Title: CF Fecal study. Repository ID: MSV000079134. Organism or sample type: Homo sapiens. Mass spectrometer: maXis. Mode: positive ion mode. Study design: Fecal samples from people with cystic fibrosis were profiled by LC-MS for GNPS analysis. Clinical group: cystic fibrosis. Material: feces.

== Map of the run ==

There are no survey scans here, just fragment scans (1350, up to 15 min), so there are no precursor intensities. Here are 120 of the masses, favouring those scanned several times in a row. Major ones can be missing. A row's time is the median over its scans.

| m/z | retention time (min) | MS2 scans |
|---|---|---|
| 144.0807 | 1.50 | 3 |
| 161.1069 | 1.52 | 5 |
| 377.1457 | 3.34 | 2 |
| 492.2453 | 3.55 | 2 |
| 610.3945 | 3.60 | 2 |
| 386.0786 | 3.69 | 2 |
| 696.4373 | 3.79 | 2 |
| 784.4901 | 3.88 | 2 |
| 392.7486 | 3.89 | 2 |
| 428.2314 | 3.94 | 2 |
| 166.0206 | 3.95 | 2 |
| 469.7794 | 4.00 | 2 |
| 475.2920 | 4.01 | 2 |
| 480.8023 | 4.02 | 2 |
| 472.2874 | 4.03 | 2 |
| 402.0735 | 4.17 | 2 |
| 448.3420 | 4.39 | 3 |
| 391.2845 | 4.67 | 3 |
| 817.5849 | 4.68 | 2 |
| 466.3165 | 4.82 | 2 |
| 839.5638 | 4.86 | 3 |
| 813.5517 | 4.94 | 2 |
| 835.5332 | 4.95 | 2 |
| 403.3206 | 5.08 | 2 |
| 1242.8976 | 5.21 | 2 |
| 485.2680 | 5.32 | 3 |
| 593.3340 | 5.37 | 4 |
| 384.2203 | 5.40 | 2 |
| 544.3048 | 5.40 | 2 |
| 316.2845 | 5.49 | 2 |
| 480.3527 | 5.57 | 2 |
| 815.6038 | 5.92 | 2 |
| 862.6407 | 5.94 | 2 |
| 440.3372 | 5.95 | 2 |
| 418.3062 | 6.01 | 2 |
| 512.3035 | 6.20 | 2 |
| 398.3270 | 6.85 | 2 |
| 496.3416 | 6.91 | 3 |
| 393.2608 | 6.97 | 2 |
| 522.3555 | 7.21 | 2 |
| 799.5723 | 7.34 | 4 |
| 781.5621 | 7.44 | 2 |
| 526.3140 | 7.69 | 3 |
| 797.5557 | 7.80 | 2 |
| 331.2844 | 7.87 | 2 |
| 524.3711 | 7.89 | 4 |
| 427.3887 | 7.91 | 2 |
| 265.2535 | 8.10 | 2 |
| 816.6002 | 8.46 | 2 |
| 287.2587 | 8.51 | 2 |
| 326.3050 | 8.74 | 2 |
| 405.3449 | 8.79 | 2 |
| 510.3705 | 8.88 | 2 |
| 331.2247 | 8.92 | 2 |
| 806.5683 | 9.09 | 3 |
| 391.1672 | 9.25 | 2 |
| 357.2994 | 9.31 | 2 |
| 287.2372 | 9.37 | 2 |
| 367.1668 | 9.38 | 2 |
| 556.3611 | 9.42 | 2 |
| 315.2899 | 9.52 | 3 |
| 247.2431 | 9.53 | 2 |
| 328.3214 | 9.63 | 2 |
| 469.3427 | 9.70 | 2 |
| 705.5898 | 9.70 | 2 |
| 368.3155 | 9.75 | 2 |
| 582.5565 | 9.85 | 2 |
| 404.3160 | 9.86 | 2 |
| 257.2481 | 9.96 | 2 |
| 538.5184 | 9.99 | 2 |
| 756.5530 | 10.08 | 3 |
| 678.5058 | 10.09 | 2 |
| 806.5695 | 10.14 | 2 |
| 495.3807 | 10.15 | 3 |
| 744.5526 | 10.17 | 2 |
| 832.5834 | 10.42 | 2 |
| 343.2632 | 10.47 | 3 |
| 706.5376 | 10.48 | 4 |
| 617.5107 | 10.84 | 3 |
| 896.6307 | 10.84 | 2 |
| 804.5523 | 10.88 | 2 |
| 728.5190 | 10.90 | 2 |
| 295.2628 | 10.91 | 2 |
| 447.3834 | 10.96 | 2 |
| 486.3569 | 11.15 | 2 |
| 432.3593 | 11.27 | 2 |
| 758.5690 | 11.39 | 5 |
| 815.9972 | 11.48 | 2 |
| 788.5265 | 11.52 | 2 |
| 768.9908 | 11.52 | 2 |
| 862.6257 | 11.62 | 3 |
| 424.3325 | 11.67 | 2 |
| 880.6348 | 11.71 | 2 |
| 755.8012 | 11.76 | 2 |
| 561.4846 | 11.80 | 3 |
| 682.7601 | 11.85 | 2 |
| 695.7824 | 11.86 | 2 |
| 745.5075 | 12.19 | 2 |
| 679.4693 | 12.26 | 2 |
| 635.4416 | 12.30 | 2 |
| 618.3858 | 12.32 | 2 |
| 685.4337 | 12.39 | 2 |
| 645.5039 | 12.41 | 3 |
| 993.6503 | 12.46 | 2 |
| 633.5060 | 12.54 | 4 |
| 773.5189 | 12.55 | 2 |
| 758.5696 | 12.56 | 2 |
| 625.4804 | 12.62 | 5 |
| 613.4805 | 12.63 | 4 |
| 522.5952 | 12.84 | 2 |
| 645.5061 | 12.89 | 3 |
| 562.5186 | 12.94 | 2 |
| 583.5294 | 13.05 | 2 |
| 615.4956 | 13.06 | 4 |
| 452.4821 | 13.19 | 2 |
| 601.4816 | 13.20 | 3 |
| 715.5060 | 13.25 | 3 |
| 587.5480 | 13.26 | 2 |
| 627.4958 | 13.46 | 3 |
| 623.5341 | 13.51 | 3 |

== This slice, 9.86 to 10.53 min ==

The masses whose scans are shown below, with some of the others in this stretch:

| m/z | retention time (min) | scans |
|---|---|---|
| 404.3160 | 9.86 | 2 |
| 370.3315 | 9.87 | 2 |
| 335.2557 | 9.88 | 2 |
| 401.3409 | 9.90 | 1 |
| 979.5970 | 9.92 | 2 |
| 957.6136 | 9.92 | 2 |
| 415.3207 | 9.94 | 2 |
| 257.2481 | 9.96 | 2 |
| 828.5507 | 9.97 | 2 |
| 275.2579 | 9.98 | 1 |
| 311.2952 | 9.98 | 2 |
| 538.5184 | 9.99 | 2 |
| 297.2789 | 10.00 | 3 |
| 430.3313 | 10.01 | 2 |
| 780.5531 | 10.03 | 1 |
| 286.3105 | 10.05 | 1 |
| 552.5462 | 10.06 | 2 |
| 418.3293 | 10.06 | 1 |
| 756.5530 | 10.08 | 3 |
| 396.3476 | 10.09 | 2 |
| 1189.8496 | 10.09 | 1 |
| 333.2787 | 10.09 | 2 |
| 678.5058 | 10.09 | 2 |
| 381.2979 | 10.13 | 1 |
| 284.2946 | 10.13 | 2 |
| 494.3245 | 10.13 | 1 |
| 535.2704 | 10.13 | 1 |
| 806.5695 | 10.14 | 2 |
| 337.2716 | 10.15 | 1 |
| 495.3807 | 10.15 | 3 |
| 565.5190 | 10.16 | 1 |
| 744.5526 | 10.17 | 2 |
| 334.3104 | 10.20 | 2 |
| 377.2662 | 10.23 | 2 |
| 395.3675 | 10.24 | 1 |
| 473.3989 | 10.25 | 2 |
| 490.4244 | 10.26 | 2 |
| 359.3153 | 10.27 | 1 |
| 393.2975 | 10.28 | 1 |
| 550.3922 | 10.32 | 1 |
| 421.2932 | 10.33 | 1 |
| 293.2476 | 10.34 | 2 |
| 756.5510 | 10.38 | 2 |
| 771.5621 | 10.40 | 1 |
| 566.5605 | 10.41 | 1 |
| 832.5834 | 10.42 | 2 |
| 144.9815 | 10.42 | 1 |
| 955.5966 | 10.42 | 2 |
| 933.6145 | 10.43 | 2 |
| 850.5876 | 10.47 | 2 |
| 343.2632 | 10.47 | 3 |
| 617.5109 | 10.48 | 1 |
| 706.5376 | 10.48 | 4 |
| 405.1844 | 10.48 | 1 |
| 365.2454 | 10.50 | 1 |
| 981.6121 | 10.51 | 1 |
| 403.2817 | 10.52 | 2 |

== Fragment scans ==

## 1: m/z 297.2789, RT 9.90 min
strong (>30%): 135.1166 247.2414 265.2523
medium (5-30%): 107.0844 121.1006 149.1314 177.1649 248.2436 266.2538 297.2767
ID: Likely formula C19H36O2 ([M+H]+, ion C19H37O2+). Confidence 0.94.
Peak assignments: 297.2767: precursor; 265.2523: C18H33O+ (CH4O lost); 247.2414: C18H31+; 149.1314: C11H17+; 135.1166: C10H15+; 121.1006: C9H13+; 107.0844: C8H11+

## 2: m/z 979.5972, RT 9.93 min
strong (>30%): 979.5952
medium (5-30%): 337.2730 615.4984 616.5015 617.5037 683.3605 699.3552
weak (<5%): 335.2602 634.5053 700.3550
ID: No formula scored well. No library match.

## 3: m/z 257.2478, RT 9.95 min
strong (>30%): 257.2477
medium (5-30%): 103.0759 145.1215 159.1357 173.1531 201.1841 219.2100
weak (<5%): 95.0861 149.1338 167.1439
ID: Ion formula probably C16H33O2+.

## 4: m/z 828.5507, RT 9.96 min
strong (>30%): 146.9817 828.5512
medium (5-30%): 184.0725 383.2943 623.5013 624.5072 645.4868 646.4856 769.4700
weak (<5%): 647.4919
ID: The ion is C46H80NNaO8P+. Confidence 0.98. Class: Glycerophospholipids.
Peak assignments: 828.5512: precursor; 383.2943: C26H39O2+; 146.9817: C2H5NaO4P+

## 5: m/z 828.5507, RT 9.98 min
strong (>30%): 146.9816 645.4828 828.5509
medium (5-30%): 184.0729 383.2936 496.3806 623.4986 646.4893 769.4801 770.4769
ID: Likely the lipid PC O-38:7;O (C46H80NO8P, [M+Na]+). Confidence 0.76.
Peak assignments: 769.4801: C43H71NaO8P+ (C3H9N lost); 146.9816: C2H5NaO4P+

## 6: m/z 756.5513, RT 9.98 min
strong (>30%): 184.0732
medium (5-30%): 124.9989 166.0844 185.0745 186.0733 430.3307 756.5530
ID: Likely formula C42H78NO8P ([M+H]+, ion C42H79NO8P+). Confidence 0.94.
Peak assignments: 756.5530: precursor; 430.3307: C27H44NO3+; 184.0732: C5H15NO4P+; 124.9989: C2H6O4P+

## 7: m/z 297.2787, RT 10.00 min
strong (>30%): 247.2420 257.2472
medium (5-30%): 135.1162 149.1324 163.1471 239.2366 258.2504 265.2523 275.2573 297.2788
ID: A weak lead: FA 18:1 methyl ester, C19H36O2, [M+H]+. Confidence 0.64.
Peak assignments: 297.2788: precursor; 265.2523: C18H33O+ (CH4O lost); 257.2472: C16H33O2+ (C3H4 lost); 247.2420: C18H31+; 239.2366: C16H31O+ (C3H6O lost); 163.1471: C12H19+; 149.1324: C11H17+; 135.1162: C10H15+

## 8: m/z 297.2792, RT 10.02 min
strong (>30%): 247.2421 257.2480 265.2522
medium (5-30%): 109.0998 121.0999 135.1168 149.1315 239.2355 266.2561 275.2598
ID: A weak lead: FA 18:1 methyl ester, C19H36O2, [M+H]+. Confidence 0.62.
Peak assignments: 265.2522: C18H33O+ (CH4O lost); 257.2480: C16H33O2+ (C3H4 lost); 247.2421: C18H31+; 239.2355: C16H31O+ (C3H6O lost); 149.1315: C11H17+; 135.1168: C10H15+

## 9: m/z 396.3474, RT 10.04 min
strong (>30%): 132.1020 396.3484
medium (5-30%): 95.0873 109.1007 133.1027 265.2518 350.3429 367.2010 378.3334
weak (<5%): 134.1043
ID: Likely the lipid FA 18:1 amide of leucine (C24H45NO3, [M+H]+). Confidence 0.70.
Peak assignments: 396.3484: precursor; 350.3429: C23H44NO+ (CH2O2 lost); 265.2518: C18H33O+; 132.1020: C6H14NO2+; 109.1007: C8H13+

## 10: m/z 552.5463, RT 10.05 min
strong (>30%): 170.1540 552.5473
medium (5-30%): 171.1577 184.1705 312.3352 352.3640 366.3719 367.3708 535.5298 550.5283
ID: Likely formula C34H69N3O2 ([M+H]+, ion C34H70N3O2+). Confidence 0.77.
Possible structures for C34H69N3O2 [M+H]+ (probability): 0.12 CCCCCCCCCCCCCCCCCCCC(=O)NCCCCNCCCNC(=O)CCCCCC (in silico); 0.88 something else
Peak assignments: 552.5473: precursor; 366.3719: C24H48NO+; 312.3352: C19H42N3+; 170.1540: C10H20NO+

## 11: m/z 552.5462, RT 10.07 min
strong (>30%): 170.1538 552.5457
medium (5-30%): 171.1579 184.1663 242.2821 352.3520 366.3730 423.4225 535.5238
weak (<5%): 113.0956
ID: By mass alone: 170.1538 C10H20NO+. Tentative formulas, best first: C34H70N3O2+ 0.30. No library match.

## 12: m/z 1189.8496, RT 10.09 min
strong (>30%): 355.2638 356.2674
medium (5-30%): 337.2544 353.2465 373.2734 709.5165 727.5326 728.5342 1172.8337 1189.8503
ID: Ion formula probably C72H117O13+. Confidence 0.56.
Possible structures for C72H116O13 [M+H]+ (probability): 0.20 CC(CCC(=O)OC1CCC2(C)C(C1)CC(OC(=O)CCC(C)C1CCC3C4C(O)CC5CC(O)CCC5(C)C4CC(O)C13C)C1C2CC(O)C2(C)C(C(C)CCC(=O)O)CCC12)C1CCC2C3C(O)CC4CC(O)CCC4(C)C3CC(O)C12C; 0.80 something else
Peak assignments: 1189.8503: precursor; 727.5326: C41H75O10+; 709.5165: C48H69O4+; 373.2734: C24H37O3+; 355.2638: C24H35O2+; 353.2465: C24H33O2+

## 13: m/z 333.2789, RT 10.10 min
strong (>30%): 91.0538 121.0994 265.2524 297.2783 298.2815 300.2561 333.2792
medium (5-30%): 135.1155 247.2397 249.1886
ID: Likely formula C22H36O2 ([M+H]+, ion C22H37O2+).

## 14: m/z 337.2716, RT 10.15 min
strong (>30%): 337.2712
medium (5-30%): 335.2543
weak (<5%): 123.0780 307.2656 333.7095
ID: Ion formula probably C19H38NaO3+.

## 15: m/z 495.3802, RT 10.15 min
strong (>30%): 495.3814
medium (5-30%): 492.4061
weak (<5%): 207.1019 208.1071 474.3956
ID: The ion is C31H52NaO3+. This ion alone may not settle the call.

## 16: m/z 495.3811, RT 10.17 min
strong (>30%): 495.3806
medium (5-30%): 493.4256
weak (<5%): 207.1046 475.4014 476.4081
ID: The ion is C31H52NaO3+. This ion alone may not settle the call.

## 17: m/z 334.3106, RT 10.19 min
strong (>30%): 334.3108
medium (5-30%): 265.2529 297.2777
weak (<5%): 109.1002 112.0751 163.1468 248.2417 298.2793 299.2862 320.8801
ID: Ion formula probably C22H40NO+.

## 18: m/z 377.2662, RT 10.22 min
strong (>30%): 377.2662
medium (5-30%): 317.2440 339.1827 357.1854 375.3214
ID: Ion formula probably C21H38NaO4+.

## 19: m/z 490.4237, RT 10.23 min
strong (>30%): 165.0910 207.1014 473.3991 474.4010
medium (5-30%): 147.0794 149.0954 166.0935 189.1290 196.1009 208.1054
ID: Likely alpha-TOCHOPHERYL ACETATE, CC(=O)Oc1c(C)c(C)c2c(c1C)CCC(C)(CCCC(C)CCCC(C)CCCC(C)C)O2 or a close isomer (C31H52O3, [M+NH4]+). Confidence 0.79.
Peak assignments: 473.3991: C31H53O3+ (NH3 lost); 207.1014: C12H15O3+; 165.0910: C10H13O2+; 149.0954: C10H13O+; 147.0794: C10H11O+

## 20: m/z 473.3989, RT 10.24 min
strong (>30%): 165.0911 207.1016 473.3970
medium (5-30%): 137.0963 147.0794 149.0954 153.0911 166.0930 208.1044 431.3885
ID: Elutes with scan 19, and the two masses fit one molecule, C31H52O3, as [M+NH4]+ there and [M+H]+ here. C31H52O3, [M+H]+: alpha-TOCHOPHERYL ACETATE or an isomer (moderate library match). CC(=O)Oc1c(C)c(C)c2c(c1C)CCC(C)(CCCC(C)CCCC(C)CCCC(C)C)O2 The spectrum does not place double bonds or branches.
Peak assignments: 473.3970: precursor; 431.3885: C29H51O2+ (C2H2O lost); 207.1016: C12H15O3+; 165.0911: C10H13O2+; 153.0911: C9H13O2+; 149.0954: C10H13O+; 147.0794: C10H11O+; 137.0963: C9H13O+

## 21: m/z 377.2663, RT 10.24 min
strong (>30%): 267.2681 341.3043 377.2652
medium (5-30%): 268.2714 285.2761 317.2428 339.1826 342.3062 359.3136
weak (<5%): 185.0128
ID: Ion formula probably C21H38NaO4+. A better scan would help confirm this.

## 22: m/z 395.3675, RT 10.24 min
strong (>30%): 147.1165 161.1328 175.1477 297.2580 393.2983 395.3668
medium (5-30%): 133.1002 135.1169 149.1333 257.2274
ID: Ion formula probably C29H47+. Confidence 0.84.
Possible structures (probability): 0.06 CCC(C=CC1CC23CCC4C(CC=C5CC(C)CCC54C)C2CCC13)C(C)C as [M+H]+; 0.05 C=C1CCC(C)CC1=CC=C1CCCC2(C)C1CCC2C(C)C=CC(C)C(C)C as [M+H]+; 0.04 Petrosterol, CC(CCC(C)C1CCC2C3CC=C4CC(O)CCC4(C)C3CCC12C)C1CC1C as [M+H-H2O]+; 0.85 something else
Peak assignments: 395.3668: precursor; 297.2580: C22H33+ (C7H14 lost); 257.2274: C19H29+; 175.1477: C13H19+; 161.1328: C12H17+; 147.1165: C11H15+; 135.1169: C10H15+; 133.1002: C10H13+

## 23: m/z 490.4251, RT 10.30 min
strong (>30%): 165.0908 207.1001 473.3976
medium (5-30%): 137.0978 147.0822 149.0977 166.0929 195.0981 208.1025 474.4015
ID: Tentatively alpha-TOCHOPHERYL ACETATE, CC(=O)Oc1c(C)c(C)c2c(c1C)CCC(C)(CCCC(C)CCCC(C)CCCC(C)C)O2 or a related isomer (C31H52O3, [M+NH4]+). This ion alone may not settle the call. Confidence 0.54.
Peak assignments: 473.3976: C31H53O3+ (NH3 lost); 207.1001: C12H15O3+; 165.0908: C10H13O2+

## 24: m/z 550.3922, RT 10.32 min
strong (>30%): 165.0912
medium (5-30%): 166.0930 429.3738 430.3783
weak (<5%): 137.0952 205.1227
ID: Ion formula probably C32H56NO4S+. Confidence 0.58.
Peak assignments: 205.1227: C13H17O2+; 165.0912: C10H13O2+; 137.0952: C9H13O+

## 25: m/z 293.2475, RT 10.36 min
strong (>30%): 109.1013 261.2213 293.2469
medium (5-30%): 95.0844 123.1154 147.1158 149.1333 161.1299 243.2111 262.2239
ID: The ion is C19H33O2+. A better scan would help confirm this.

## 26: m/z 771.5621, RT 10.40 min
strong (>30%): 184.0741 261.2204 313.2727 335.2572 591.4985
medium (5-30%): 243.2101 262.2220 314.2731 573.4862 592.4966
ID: Precursor loses C6H12O6 to 591.4985. No formula scored well. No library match.

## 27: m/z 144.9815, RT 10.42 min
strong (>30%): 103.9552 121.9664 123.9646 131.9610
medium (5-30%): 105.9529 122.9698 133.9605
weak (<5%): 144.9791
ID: Reads as inorganic or metal-containing ion. Confidence 0.80.

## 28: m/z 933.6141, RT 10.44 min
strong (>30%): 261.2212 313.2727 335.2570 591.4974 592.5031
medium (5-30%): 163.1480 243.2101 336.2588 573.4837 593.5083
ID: By mass alone: 163.1480 C12H19+. No formula scored well. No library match.

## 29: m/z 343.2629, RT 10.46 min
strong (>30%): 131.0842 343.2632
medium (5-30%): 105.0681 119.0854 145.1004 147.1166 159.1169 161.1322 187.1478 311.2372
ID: The ion is C23H35O2+. Confidence 0.94.
Peak assignments: 343.2632: precursor; 311.2372: C22H31O+ (CH4O lost); 187.1478: C14H19+; 161.1322: C12H17+; 159.1169: C12H15+; 147.1166: C11H15+; 145.1004: C11H13+; 119.0854: C9H11+

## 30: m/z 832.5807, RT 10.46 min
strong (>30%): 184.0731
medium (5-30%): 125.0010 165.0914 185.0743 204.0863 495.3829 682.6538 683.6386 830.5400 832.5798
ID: Fragments are those of a phosphatidylcholine. Mass fits PC 40:7, C48H82NO8P, as [M+H]+. Only the total of carbons and double bonds is known.
Peak assignments: 832.5798: precursor; 495.3829: C33H51O3+; 204.0863: C8H14NO5+; 184.0731: C5H15NO4P+; 165.0914: C10H13O2+

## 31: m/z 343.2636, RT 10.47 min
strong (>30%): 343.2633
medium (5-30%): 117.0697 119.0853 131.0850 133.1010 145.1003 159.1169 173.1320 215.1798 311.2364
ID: A weak lead: FA 22:6 methyl ester, C23H34O2, [M+H]+. Confidence 0.67.
Peak assignments: 343.2633: precursor; 311.2364: C22H31O+ (CH4O lost); 215.1798: C16H23+; 173.1320: C13H17+; 159.1169: C12H15+; 145.1003: C11H13+; 133.1010: C10H13+; 131.0850: C10H11+; 119.0853: C9H11+; 117.0697: C9H9+

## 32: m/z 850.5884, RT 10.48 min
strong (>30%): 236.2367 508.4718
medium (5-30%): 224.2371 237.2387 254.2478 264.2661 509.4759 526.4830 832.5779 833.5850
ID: A weak lead: Hex2Cer 32:1;O3, C44H83NO14, [M+H]+. Confidence 0.86.
Peak assignments: 833.5850: C44H83NO13+•; 832.5779: C44H82NO13+ (H2O lost); 526.4830: C32H64NO4+; 508.4718: C32H62NO3+; 254.2478: C16H32NO+; 236.2367: C16H30N+; 224.2371: C15H30N+

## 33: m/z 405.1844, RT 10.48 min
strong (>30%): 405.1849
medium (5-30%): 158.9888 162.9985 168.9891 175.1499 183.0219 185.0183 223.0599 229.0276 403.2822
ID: No formula scored well. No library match.

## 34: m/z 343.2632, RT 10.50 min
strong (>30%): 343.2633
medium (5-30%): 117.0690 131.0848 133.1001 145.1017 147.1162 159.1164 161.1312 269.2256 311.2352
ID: A weak lead: FA 22:6 methyl ester, C23H34O2, [M+H]+. Confidence 0.67.
Peak assignments: 343.2633: precursor; 311.2352: C22H31O+ (CH4O lost); 269.2256: C20H29+ (C3H6O2 lost); 161.1312: C12H17+; 159.1164: C12H15+; 147.1162: C11H15+; 145.1017: C11H13+; 133.1001: C10H13+; 131.0848: C10H11+; 117.0690: C9H9+

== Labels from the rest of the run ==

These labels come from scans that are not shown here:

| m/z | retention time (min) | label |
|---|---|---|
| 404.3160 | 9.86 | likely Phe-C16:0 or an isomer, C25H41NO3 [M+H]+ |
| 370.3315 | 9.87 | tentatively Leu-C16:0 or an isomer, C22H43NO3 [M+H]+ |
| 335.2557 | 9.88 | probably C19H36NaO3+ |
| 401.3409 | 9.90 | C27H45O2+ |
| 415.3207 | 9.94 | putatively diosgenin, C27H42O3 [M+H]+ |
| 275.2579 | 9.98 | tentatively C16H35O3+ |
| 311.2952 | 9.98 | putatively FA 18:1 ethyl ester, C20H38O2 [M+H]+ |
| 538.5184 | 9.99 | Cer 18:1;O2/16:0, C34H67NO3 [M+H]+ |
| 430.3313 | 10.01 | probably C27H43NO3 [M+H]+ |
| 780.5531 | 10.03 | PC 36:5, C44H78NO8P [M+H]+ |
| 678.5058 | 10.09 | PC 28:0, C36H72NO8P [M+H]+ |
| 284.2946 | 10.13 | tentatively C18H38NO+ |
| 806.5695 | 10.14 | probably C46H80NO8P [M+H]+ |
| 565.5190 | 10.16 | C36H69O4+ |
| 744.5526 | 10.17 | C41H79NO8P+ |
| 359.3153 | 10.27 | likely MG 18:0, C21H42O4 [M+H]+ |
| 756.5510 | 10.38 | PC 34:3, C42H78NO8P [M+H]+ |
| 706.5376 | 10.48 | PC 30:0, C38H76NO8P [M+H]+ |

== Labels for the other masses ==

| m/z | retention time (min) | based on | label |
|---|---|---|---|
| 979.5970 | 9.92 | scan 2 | unlabelled |
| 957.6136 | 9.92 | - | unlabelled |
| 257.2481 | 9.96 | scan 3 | tentatively C16H33O2+ |
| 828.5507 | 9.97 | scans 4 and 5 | likely PC O-38:7;O, C46H80NO8P [M+Na]+ |
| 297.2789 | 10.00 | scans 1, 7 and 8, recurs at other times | tentatively FA 18:1 methyl ester, C19H36O2 [M+H]+ (perhaps background, or a peak's tail) |
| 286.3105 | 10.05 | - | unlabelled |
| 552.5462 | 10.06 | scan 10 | probably C34H69N3O2 [M+H]+ |
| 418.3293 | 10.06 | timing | probably [M+Na]+ of the molecule that gives 396.3476 (likely FA 18:1 amide of leucine) |
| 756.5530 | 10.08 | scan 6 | probably C42H78NO8P [M+H]+ |
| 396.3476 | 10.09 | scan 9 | likely FA 18:1 amide of leucine, C24H45NO3 [M+H]+ |
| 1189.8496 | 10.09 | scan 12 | tentatively C72H117O13+ |
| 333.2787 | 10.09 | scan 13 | probably C22H36O2 [M+H]+ |
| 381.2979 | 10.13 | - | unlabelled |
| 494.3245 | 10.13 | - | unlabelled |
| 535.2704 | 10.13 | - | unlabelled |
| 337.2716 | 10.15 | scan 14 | tentatively C19H38NaO3+ |
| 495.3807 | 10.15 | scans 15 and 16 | probably C31H52NaO3+ |
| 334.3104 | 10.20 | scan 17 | tentatively C22H40NO+ |
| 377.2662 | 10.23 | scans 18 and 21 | tentatively C21H38NaO4+ |
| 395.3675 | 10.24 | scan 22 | tentatively C29H47+ |
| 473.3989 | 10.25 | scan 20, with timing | probably [M+H]+ of the molecule that gives 490.4244 (likely alpha-TOCHOPHERYL ACETATE or an isomer) |
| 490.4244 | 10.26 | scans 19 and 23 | likely alpha-TOCHOPHERYL ACETATE or an isomer, C31H52O3 [M+NH4]+ |
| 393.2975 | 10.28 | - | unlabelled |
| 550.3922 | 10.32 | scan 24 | tentatively C32H56NO4S+ |
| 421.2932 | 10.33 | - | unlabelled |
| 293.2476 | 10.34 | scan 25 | probably C19H33O2+ |
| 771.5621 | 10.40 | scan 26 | unlabelled |
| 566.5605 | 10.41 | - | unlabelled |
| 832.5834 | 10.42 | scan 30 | PC 40:7, C48H82NO8P [M+H]+ |
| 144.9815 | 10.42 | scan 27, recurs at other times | probably an inorganic or metal-containing ion (perhaps background, or a peak's tail) |
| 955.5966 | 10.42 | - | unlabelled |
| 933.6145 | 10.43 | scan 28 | unlabelled |
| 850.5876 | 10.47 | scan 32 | tentatively Hex2Cer 32:1;O3, C44H83NO14 [M+H]+ |
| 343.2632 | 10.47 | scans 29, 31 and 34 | tentatively FA 22:6 methyl ester, C23H34O2 [M+H]+ |
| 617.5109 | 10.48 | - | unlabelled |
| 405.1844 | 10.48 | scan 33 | unlabelled |
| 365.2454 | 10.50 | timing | probably [M+Na]+ of the molecule that gives 343.2632 (tentatively FA 22:6 methyl ester) |
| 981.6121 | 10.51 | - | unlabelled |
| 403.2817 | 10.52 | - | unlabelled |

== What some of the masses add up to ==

- At 10.09 min, 2 masses probably come from one molecule, likely FA 18:1 amide of leucine (C24H45NO3): 396.3476 [M+H]+ and 418.3293 [M+Na]+.
- At 10.26 min, 2 masses probably come from one molecule, likely alpha-TOCHOPHERYL ACETATE or an isomer (C31H52O3): 490.4244 [M+NH4]+ and 473.3989 [M+H]+.
- At 10.47 min, 2 masses probably come from one molecule, tentatively FA 22:6 methyl ester (C23H34O2): 343.2632 [M+H]+ and 365.2454 [M+Na]+.